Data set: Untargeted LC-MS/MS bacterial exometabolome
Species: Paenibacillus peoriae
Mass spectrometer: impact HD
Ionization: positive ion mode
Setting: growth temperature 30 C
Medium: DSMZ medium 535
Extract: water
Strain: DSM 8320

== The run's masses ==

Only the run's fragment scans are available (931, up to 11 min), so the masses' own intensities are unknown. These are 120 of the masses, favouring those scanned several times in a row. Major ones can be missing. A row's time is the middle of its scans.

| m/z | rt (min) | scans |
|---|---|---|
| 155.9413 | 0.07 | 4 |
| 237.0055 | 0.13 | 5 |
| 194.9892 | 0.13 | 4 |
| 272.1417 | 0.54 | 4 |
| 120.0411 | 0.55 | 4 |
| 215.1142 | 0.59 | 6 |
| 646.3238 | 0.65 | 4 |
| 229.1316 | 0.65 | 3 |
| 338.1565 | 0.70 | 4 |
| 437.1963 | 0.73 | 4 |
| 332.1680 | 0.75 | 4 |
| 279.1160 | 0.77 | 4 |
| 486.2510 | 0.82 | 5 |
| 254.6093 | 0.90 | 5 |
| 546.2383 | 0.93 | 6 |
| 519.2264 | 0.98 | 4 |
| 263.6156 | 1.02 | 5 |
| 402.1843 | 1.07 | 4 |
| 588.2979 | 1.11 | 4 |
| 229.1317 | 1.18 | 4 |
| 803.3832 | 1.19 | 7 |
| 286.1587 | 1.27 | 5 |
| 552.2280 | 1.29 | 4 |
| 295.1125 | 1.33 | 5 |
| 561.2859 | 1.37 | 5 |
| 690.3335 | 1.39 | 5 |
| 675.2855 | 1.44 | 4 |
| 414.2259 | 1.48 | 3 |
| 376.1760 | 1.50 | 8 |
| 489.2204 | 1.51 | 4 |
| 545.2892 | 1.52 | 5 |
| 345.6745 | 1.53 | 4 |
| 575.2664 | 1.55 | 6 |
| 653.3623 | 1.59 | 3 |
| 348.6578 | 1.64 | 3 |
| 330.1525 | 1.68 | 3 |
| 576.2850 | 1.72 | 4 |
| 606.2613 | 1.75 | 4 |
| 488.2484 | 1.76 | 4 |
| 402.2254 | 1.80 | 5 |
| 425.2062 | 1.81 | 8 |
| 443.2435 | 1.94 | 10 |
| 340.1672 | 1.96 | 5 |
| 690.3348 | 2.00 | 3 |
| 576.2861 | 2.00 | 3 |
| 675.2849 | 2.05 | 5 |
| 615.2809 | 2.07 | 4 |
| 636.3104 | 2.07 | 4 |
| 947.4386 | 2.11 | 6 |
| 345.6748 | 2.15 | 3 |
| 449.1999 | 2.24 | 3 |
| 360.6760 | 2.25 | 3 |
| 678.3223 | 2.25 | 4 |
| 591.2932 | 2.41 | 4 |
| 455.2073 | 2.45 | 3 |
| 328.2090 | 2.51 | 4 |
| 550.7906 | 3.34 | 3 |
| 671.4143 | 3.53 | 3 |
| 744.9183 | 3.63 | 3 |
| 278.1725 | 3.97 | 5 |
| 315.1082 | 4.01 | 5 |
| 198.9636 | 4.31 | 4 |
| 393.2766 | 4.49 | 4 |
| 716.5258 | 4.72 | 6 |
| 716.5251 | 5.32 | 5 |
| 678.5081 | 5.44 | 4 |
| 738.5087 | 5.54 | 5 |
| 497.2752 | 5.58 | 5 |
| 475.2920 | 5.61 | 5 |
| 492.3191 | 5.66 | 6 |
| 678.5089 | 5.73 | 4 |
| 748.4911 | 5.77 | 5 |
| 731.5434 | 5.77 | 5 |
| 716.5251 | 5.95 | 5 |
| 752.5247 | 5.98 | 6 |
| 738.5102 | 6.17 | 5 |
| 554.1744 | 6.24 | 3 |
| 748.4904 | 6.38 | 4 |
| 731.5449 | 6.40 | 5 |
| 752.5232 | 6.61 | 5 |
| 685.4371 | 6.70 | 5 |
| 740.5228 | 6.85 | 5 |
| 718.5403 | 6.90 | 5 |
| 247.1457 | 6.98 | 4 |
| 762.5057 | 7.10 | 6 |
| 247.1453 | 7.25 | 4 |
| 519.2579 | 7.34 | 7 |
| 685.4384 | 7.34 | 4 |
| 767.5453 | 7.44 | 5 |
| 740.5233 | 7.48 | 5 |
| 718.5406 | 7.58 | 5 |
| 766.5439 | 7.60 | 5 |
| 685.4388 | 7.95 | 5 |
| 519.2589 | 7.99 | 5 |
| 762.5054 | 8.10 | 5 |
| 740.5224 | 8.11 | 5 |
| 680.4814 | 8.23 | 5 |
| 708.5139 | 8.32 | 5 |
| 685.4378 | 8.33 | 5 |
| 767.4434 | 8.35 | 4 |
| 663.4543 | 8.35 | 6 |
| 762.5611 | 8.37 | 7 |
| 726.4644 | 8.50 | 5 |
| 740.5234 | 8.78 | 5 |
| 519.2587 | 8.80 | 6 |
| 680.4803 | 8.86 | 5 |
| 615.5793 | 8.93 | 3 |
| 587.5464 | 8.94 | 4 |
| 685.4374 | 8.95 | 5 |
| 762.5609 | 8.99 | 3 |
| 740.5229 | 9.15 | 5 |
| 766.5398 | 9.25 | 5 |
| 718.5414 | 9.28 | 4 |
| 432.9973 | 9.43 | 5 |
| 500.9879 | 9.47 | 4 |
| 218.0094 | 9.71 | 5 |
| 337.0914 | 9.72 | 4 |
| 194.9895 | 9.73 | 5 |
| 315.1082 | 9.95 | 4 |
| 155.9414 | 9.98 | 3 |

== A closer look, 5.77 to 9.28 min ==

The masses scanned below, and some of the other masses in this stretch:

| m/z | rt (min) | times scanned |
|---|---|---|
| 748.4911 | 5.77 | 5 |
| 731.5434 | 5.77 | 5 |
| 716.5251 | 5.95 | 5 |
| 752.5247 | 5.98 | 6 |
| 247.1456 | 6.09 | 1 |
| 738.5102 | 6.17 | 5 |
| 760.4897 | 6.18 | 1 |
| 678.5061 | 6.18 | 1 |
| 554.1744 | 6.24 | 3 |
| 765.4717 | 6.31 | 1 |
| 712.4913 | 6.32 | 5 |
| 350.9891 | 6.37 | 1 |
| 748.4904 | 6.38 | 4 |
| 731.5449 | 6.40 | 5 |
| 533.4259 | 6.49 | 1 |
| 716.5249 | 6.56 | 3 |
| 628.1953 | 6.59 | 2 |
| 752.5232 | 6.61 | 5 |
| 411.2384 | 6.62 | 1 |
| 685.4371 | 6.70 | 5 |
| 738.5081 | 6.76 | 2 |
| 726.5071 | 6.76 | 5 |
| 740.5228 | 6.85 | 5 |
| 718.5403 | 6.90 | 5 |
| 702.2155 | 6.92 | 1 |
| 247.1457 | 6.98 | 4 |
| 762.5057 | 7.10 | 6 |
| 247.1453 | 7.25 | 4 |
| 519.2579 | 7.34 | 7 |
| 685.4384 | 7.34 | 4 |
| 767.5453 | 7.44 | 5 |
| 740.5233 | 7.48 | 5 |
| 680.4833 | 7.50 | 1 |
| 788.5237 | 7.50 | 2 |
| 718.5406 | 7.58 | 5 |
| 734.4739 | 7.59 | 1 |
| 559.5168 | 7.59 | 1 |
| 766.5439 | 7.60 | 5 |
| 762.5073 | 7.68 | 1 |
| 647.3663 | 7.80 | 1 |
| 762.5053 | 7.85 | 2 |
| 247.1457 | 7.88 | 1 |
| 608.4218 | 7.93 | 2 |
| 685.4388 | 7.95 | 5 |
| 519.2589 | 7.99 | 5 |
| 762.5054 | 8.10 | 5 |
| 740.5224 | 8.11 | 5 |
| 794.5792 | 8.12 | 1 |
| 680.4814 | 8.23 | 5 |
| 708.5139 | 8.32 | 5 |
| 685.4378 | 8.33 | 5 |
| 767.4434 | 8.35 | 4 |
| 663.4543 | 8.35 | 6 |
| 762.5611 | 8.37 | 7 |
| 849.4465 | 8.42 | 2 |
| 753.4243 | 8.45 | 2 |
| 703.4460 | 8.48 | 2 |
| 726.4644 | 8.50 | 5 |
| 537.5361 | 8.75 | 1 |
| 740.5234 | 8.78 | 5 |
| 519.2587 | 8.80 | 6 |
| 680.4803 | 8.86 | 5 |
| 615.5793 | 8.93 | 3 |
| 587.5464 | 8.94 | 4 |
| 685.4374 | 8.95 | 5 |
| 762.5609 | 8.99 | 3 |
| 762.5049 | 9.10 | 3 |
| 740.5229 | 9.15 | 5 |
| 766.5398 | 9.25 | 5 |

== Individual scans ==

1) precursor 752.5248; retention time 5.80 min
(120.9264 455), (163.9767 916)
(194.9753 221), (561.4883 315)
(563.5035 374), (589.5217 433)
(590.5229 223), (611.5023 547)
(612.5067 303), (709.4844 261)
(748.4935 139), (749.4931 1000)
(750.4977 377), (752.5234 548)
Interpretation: Best ion formula, uncertain: C40H76NNaO8P+.

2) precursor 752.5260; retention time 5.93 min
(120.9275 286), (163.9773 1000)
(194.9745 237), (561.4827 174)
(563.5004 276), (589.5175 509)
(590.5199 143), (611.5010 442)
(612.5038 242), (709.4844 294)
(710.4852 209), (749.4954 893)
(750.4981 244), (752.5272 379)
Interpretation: Best ion formula, uncertain: C40H76NNaO8P+.
Annotated peaks: m/z 611.5010 C38H68NaO4+ | m/z 752.5272 C40H76NNaO8P+ (precursor)

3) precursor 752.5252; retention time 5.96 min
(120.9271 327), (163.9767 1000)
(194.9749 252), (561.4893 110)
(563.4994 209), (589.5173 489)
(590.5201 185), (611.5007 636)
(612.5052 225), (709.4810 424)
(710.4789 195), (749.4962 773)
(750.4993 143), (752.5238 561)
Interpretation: Best ion formula, uncertain: C40H76NNaO8P+. Estimated probability 0.61.
Annotated peaks: m/z 611.5007 C38H68NaO4+ | m/z 709.4810 C38H71NaO8P+ loss of C2H5N | m/z 710.4789 C37H70NNaO8P+ loss of C3H6 | m/z 752.5238 C40H76NNaO8P+ (precursor)

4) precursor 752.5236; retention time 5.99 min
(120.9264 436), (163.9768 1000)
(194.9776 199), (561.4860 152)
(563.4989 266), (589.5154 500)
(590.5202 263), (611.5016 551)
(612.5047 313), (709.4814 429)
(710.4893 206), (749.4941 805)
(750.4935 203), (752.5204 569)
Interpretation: Best ion formula, uncertain: C40H76NNaO8P+. Estimated probability 0.61.
Annotated peaks: m/z 612.5047 C34H72NNaO4P+ | m/z 709.4814 C38H71NaO8P+ loss of C2H5N | m/z 752.5204 C40H76NNaO8P+ (precursor)

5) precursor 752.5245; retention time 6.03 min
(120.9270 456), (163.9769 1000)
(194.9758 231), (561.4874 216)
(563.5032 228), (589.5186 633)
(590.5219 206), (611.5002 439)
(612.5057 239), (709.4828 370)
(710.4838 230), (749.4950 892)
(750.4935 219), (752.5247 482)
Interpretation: Best ion formula, uncertain: C40H76NNaO8P+.

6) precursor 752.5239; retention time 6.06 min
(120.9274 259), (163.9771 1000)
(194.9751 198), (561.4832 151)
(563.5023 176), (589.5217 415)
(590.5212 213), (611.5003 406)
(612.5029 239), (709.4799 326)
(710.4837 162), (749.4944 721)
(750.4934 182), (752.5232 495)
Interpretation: Best ion formula, uncertain: C40H76NNaO8P+.

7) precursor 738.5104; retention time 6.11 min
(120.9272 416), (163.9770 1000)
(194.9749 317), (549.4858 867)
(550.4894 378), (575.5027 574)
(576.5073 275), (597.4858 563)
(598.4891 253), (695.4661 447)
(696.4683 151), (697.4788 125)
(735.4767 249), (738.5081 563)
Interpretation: Best ion formula, uncertain: C41H73NO8P+. Estimated probability 0.57.
Annotated peaks: m/z 549.4858 C35H65O4+ | m/z 575.5027 C37H67O4+ | m/z 695.4661 C39H68O8P+ loss of C2H5N | m/z 697.4788 C39H70O8P+ loss of C2H3N | m/z 738.5081 C41H73NO8P+ (precursor)

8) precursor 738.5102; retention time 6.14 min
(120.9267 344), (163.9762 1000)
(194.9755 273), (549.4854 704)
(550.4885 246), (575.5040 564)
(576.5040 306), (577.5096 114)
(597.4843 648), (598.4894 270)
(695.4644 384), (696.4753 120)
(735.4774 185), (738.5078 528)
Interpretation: Best ion formula, uncertain: C41H73NO8P+. Estimated probability 0.57.
Annotated peaks: m/z 549.4854 C35H65O4+ | m/z 575.5040 C37H67O4+ | m/z 695.4644 C39H68O8P+ loss of C2H5N | m/z 738.5078 C41H73NO8P+ (precursor)

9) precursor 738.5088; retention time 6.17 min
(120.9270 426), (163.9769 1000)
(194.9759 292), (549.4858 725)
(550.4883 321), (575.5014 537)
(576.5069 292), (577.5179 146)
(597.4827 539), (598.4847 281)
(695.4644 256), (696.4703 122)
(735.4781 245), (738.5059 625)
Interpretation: Best ion formula, uncertain: C41H73NO8P+.

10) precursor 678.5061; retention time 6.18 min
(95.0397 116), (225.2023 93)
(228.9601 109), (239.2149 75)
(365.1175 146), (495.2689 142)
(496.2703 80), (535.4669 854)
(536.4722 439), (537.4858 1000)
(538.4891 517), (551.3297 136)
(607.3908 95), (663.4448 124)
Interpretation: [M+H]+ of PE 31:0, C36H72NO8P (rule-based lipid annotation).
Annotated peaks: m/z 537.4858 C34H65O4+

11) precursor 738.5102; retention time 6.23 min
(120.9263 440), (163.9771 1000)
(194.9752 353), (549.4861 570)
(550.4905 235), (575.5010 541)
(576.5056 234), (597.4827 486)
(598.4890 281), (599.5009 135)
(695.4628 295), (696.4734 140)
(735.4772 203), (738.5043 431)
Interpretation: Best ion formula, uncertain: C41H73NO8P+.

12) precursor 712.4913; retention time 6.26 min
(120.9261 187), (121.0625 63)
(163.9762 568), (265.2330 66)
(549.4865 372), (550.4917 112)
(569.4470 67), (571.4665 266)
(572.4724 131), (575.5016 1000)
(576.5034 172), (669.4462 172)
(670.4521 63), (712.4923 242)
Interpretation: Tentatively the lipid PE 32:1 (C37H72NO8P, [M+Na]+). Estimated probability 0.50.
Annotated peaks: m/z 121.0625 C6H10NaO+ | m/z 571.4665 C35H64NaO4+ | m/z 575.5016 C35H68NaO4+ | m/z 669.4462 C35H67NaO8P+ loss of C2H5N | m/z 712.4923 C37H72NNaO8P+ (precursor)

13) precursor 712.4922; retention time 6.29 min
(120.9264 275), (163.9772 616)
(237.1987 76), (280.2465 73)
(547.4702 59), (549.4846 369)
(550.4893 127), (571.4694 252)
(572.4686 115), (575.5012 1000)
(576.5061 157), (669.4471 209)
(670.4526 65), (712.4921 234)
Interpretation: Tentatively the lipid PE 32:1 (C37H72NO8P, [M+Na]+). Estimated probability 0.51.
Annotated peaks: m/z 571.4694 C35H64NaO4+ | m/z 575.5012 C35H68NaO4+ | m/z 669.4471 C35H67NaO8P+ loss of C2H5N | m/z 712.4921 C37H72NNaO8P+ (precursor)

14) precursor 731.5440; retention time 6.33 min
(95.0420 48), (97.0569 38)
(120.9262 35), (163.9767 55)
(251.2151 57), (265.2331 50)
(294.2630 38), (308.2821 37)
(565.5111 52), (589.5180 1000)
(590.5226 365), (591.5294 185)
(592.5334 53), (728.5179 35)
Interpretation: Best ion formula, uncertain: C40H77NO8P+.

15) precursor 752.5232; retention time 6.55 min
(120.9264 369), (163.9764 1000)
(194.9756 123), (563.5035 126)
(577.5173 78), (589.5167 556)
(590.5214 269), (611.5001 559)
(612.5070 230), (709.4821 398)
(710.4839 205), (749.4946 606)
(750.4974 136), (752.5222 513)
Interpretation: Best ion formula, uncertain: C40H76NNaO8P+. Estimated probability 0.61.
Annotated peaks: m/z 611.5001 C38H68NaO4+ | m/z 709.4821 C38H71NaO8P+ loss of C2H5N | m/z 752.5222 C40H76NNaO8P+ (precursor)

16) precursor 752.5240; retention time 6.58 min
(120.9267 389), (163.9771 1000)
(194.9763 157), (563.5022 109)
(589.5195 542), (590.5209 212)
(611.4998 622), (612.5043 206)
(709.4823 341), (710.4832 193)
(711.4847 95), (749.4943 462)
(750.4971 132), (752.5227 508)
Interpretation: Best ion formula, uncertain: C40H76NNaO8P+.

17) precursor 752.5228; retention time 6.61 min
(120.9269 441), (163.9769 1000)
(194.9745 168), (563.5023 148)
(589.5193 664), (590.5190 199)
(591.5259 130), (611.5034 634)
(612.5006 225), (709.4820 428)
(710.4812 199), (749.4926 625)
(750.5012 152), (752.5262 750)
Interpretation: Best ion formula, uncertain: C40H76NNaO8P+. Estimated probability 0.61.
Annotated peaks: m/z 709.4820 C38H71NaO8P+ loss of C2H5N | m/z 752.5262 C40H76NNaO8P+ (precursor)

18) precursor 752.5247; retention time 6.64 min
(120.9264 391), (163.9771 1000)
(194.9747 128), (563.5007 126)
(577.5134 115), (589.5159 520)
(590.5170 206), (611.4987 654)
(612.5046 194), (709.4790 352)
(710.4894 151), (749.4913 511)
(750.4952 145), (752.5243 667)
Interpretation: Best ion formula, uncertain: C40H76NNaO8P+.

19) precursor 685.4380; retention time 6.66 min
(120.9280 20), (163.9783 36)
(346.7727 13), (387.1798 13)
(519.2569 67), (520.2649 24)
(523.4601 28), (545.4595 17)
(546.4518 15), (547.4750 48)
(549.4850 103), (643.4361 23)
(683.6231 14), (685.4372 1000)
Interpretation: Ion formula C42H63NaO4P+; adduct and structure open. Another ion of the same compound would help confirm this.

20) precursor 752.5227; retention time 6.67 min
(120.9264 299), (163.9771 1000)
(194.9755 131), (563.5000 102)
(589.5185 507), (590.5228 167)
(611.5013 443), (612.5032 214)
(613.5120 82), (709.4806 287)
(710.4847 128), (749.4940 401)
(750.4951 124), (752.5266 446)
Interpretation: Best ion formula, uncertain: C40H76NNaO8P+.

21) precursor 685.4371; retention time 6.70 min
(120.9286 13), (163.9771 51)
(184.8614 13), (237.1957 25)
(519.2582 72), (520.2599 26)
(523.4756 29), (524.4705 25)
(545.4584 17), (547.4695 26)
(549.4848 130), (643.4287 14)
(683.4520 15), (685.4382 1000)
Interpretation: Ion formula C42H63NaO4P+; adduct and structure open. Another ion of the same compound would help confirm this.

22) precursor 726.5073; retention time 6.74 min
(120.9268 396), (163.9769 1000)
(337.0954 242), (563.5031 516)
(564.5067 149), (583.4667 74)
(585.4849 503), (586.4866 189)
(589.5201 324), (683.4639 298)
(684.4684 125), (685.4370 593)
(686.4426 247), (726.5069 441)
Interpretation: Best ion formula, uncertain: C38H74NNaO8P+.

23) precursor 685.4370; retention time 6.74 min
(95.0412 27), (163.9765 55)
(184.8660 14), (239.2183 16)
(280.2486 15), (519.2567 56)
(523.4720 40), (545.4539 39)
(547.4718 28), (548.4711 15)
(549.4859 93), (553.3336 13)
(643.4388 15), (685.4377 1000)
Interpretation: Best ion formula, uncertain: C42H63NaO4P+. Another ion of the same compound would help confirm this.

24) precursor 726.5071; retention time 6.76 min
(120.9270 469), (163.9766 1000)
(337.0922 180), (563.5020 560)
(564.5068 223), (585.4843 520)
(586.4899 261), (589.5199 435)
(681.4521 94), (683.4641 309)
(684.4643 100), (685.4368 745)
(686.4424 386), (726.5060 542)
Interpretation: Best ion formula, uncertain: C38H74NNaO8P+.

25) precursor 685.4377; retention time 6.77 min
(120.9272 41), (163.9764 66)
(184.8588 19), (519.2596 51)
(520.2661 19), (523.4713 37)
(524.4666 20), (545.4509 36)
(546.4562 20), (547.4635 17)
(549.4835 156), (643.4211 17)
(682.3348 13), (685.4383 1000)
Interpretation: Best ion formula, uncertain: C42H63NaO4P+. Another ion of the same compound would help confirm this.

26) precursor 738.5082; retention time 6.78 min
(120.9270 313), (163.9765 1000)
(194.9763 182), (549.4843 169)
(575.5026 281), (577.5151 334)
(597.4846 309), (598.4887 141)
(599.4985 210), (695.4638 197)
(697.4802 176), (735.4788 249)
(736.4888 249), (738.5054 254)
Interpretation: Best ion formula, uncertain: C39H74NNaO8P+. Estimated probability 0.64.
Annotated peaks: m/z 597.4846 C37H66NaO4+ | m/z 599.4985 C37H68NaO4+ | m/z 695.4638 C37H69NaO8P+ loss of C2H5N | m/z 738.5054 C39H74NNaO8P+ (precursor)

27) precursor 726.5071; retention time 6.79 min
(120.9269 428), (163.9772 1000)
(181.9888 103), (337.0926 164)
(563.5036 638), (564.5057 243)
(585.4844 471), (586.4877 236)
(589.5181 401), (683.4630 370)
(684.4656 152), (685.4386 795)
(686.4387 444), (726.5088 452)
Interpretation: Best ion formula, uncertain: C38H74NNaO8P+. Estimated probability 0.51.
Annotated peaks: m/z 585.4844 C36H66NaO4+ | m/z 586.4877 C37H64NO4+ | m/z 589.5181 C36H70NaO4+ | m/z 683.4630 C36H69NaO8P+ loss of C2H5N | m/z 726.5088 C38H74NNaO8P+ (precursor)

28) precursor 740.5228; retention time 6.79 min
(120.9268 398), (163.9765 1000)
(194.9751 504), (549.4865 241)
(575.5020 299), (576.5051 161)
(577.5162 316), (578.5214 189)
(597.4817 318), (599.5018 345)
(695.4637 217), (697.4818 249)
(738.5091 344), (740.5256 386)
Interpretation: Best ion formula, uncertain: C39H76NNaO8P+. Estimated probability 0.80.
Annotated peaks: m/z 599.5018 C37H68NaO4+ | m/z 695.4637 C37H69NaO8P+ loss of C2H7N | m/z 697.4818 C37H71NaO8P+ loss of C2H5N | m/z 740.5256 C39H76NNaO8P+ (precursor)

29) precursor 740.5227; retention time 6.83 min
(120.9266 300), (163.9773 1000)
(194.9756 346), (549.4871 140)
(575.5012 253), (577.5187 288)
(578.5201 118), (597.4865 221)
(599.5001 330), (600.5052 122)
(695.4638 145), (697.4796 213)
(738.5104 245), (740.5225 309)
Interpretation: Tentatively the lipid PE 34:1 (C39H76NO8P, [M+Na]+). Estimated probability 0.67.
Annotated peaks: m/z 599.5001 C37H68NaO4+ | m/z 695.4638 C37H69NaO8P+ loss of C2H7N | m/z 697.4796 C37H71NaO8P+ loss of C2H5N | m/z 740.5225 C39H76NNaO8P+ (precursor)

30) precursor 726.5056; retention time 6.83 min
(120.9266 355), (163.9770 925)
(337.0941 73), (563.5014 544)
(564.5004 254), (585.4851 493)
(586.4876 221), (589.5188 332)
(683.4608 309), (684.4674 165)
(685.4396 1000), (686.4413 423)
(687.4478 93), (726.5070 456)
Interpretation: Best ion formula, uncertain: C38H74NNaO8P+.

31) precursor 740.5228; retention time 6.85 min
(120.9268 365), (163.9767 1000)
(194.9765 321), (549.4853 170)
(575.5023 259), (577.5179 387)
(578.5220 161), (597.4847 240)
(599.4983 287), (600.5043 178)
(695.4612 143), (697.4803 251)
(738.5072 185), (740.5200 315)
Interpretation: Best ion formula, uncertain: C39H76NNaO8P+. Estimated probability 0.80.
Annotated peaks: m/z 599.4983 C37H68NaO4+ | m/z 600.5043 C33H72NNaO4P+ | m/z 695.4612 C37H69NaO8P+ loss of C2H7N | m/z 697.4803 C37H71NaO8P+ loss of C2H5N | m/z 740.5200 C39H76NNaO8P+ (precursor)

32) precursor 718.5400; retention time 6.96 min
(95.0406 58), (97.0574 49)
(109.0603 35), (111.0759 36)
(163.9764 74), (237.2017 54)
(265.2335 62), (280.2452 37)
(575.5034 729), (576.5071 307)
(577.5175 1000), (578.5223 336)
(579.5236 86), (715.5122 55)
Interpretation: Elutes with scan 29, and the two masses fit one molecule, C39H76NO8P, as [M+Na]+ there and [M+H]+ here. Lipid: PE 34:1 (C39H76NO8P, [M+H]+).
Annotated peaks: m/z 575.5034 C37H67O4+ | m/z 577.5175 C37H69O4+

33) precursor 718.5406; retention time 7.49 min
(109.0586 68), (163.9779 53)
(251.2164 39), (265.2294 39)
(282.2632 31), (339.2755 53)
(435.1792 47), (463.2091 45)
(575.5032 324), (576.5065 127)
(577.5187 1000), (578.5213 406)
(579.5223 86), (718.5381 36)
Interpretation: PE 34:1, C39H76NO8P, [M+H]+; phosphatidylethanolamine by its class-specific fragments.
Annotated peaks: m/z 575.5032 C37H67O4+ | m/z 577.5187 C37H69O4+ | m/z 718.5381 C39H77NO8P+ (precursor)

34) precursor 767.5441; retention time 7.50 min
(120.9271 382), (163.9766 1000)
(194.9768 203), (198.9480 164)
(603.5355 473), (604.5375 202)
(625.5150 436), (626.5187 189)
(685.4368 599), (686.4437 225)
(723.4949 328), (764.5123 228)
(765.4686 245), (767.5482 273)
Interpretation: Best ion formula, uncertain: C41H78NNaO8P+. The selected precursor is its M+1 isotope peak.

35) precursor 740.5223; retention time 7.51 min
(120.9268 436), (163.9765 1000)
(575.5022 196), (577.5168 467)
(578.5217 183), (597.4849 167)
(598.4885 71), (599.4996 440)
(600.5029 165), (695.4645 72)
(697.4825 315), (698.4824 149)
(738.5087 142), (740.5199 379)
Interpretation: Best ion formula, uncertain: C39H76NNaO8P+. Estimated probability 0.80. Likely class: Glycerophospholipids.
Annotated peaks: m/z 599.4996 C37H68NaO4+ | m/z 695.4645 C37H69NaO8P+ loss of C2H7N | m/z 697.4825 C37H71NaO8P+ loss of C2H5N | m/z 740.5199 C39H76NNaO8P+ (precursor)

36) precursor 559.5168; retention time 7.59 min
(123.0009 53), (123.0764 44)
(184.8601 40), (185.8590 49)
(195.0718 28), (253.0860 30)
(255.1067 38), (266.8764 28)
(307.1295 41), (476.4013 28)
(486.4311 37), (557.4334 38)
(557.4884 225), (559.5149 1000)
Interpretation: Reads as inorganic or metal-containing ion. A better scan would help confirm this. Estimated probability 0.75.

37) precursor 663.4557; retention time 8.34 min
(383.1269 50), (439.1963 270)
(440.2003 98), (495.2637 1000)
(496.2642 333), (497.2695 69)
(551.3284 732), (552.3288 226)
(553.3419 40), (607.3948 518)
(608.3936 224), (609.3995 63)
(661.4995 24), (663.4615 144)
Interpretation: C42H63O4P, seen as [M+H]+. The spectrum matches Tris(2,4-di-tert-butylphenyl)phosphate, CC(C)(C)c1ccc(OP(=O)(Oc2ccc(C(C)(C)C)cc2C(C)(C)C)Oc2ccc(C(C)(C)C)cc2C(C)(C)C)c(C(C)(C)C)c1 (MSI level 2). No standard was run, so an isomer is possible. Belongs to Organic acids and derivatives > Organic phosphoric acids and derivatives.
Annotated peaks: m/z 495.2637 C30H40O4P+ | m/z 551.3284 C34H48O4P+ | m/z 607.3948 C38H56O4P+ loss of C4H8 | m/z 663.4615 C42H64O4P+ (precursor)

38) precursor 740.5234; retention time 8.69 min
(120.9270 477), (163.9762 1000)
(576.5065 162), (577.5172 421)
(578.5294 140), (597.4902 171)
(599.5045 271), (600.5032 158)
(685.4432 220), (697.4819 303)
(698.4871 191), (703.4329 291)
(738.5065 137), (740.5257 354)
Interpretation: Best ion formula, uncertain: C39H76NNaO8P+.

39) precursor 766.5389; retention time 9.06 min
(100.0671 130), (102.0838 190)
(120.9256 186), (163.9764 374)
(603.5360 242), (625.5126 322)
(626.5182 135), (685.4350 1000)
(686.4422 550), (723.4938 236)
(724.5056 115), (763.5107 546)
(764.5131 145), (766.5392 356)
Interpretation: Best ion formula, uncertain: C41H78NNaO8P+. A better scan would help confirm this. Some main peaks are unassigned, so the spectrum may be mixed.

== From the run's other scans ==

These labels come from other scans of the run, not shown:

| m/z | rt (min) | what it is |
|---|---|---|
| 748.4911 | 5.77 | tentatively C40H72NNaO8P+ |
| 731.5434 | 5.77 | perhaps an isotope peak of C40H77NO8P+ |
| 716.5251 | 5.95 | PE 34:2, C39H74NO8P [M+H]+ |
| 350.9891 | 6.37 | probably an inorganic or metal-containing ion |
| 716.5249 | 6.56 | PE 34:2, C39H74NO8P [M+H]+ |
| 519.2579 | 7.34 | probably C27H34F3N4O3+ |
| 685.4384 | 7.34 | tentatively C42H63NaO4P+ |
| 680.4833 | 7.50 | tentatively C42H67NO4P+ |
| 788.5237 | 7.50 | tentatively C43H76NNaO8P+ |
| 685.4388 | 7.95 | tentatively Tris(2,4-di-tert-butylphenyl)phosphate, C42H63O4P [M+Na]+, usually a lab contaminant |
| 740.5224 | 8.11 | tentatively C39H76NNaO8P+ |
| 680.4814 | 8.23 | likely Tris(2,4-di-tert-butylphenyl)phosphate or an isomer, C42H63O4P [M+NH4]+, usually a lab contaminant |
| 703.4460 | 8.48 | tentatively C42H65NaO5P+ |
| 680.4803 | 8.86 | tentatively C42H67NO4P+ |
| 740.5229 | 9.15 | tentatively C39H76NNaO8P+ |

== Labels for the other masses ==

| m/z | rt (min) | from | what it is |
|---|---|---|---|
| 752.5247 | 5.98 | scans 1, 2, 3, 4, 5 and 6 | tentatively C40H76NNaO8P+ |
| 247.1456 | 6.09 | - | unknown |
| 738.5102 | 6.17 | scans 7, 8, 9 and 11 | tentatively C41H73NO8P+ |
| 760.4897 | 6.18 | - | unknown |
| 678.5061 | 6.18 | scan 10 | PE 31:0, C36H72NO8P [M+H]+ |
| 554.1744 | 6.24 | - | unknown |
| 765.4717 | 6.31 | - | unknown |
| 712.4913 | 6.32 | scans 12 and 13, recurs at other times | tentatively PE 32:1, C37H72NO8P [M+Na]+ (perhaps background, or a peak's tail) |
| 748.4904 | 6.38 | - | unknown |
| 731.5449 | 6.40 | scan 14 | perhaps an isotope peak of C40H77NO8P+ |
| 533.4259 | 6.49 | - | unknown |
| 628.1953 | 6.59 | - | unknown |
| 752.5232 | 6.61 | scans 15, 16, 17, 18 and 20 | tentatively C40H76NNaO8P+ |
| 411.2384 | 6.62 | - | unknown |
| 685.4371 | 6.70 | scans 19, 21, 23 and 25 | probably C42H63NaO4P+ |
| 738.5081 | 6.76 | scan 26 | tentatively C39H74NNaO8P+ |
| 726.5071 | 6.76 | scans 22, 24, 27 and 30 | tentatively C38H74NNaO8P+ |
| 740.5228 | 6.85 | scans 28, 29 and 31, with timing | probably [M+Na]+ of the molecule that gives 718.5403 (PE 34:1) |
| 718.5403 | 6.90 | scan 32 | PE 34:1, C39H76NO8P [M+H]+ |
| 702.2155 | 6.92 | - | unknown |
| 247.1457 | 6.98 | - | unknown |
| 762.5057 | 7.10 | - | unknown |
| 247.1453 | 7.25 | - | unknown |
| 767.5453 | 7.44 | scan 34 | perhaps an isotope peak of C41H78NNaO8P+ |
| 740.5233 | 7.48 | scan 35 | tentatively C39H76NNaO8P+ |
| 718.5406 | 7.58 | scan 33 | PE 34:1, C39H76NO8P [M+H]+ |
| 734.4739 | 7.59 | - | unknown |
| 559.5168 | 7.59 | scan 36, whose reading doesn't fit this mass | unknown |
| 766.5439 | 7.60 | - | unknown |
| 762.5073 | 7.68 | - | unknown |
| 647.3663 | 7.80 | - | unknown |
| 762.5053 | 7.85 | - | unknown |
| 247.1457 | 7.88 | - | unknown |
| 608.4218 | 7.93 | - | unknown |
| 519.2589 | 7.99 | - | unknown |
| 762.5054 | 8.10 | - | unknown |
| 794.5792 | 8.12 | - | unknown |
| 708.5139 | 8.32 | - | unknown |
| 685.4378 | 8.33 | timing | probably [M+Na]+ of the molecule that gives 663.4543 (putatively Tris(2,4-di-tert-butylphenyl)phosphate), usually a lab contaminant |
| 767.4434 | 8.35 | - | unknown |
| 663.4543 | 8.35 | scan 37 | putatively Tris(2,4-di-tert-butylphenyl)phosphate, C42H63O4P [M+H]+, usually a lab contaminant |
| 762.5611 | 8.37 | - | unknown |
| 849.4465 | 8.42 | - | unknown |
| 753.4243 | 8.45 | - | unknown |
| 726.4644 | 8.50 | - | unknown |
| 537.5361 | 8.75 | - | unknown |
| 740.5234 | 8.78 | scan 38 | tentatively C39H76NNaO8P+ |
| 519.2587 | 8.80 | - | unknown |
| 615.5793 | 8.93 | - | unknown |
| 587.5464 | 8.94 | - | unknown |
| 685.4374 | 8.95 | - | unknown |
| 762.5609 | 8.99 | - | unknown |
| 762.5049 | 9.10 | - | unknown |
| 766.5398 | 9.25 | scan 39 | tentatively C41H78NNaO8P+ (the spectrum may be mixed) |

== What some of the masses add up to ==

- At 6.90 min, 2 masses probably come from one molecule, PE 34:1 (C39H76NO8P): 718.5403 [M+H]+ and 740.5228 [M+Na]+.
- At 8.35 min, 2 masses probably come from one molecule, putatively Tris(2,4-di-tert-butylphenyl)phosphate (C42H63O4P), usually a lab contaminant: 663.4543 [M+H]+ and 685.4378 [M+Na]+.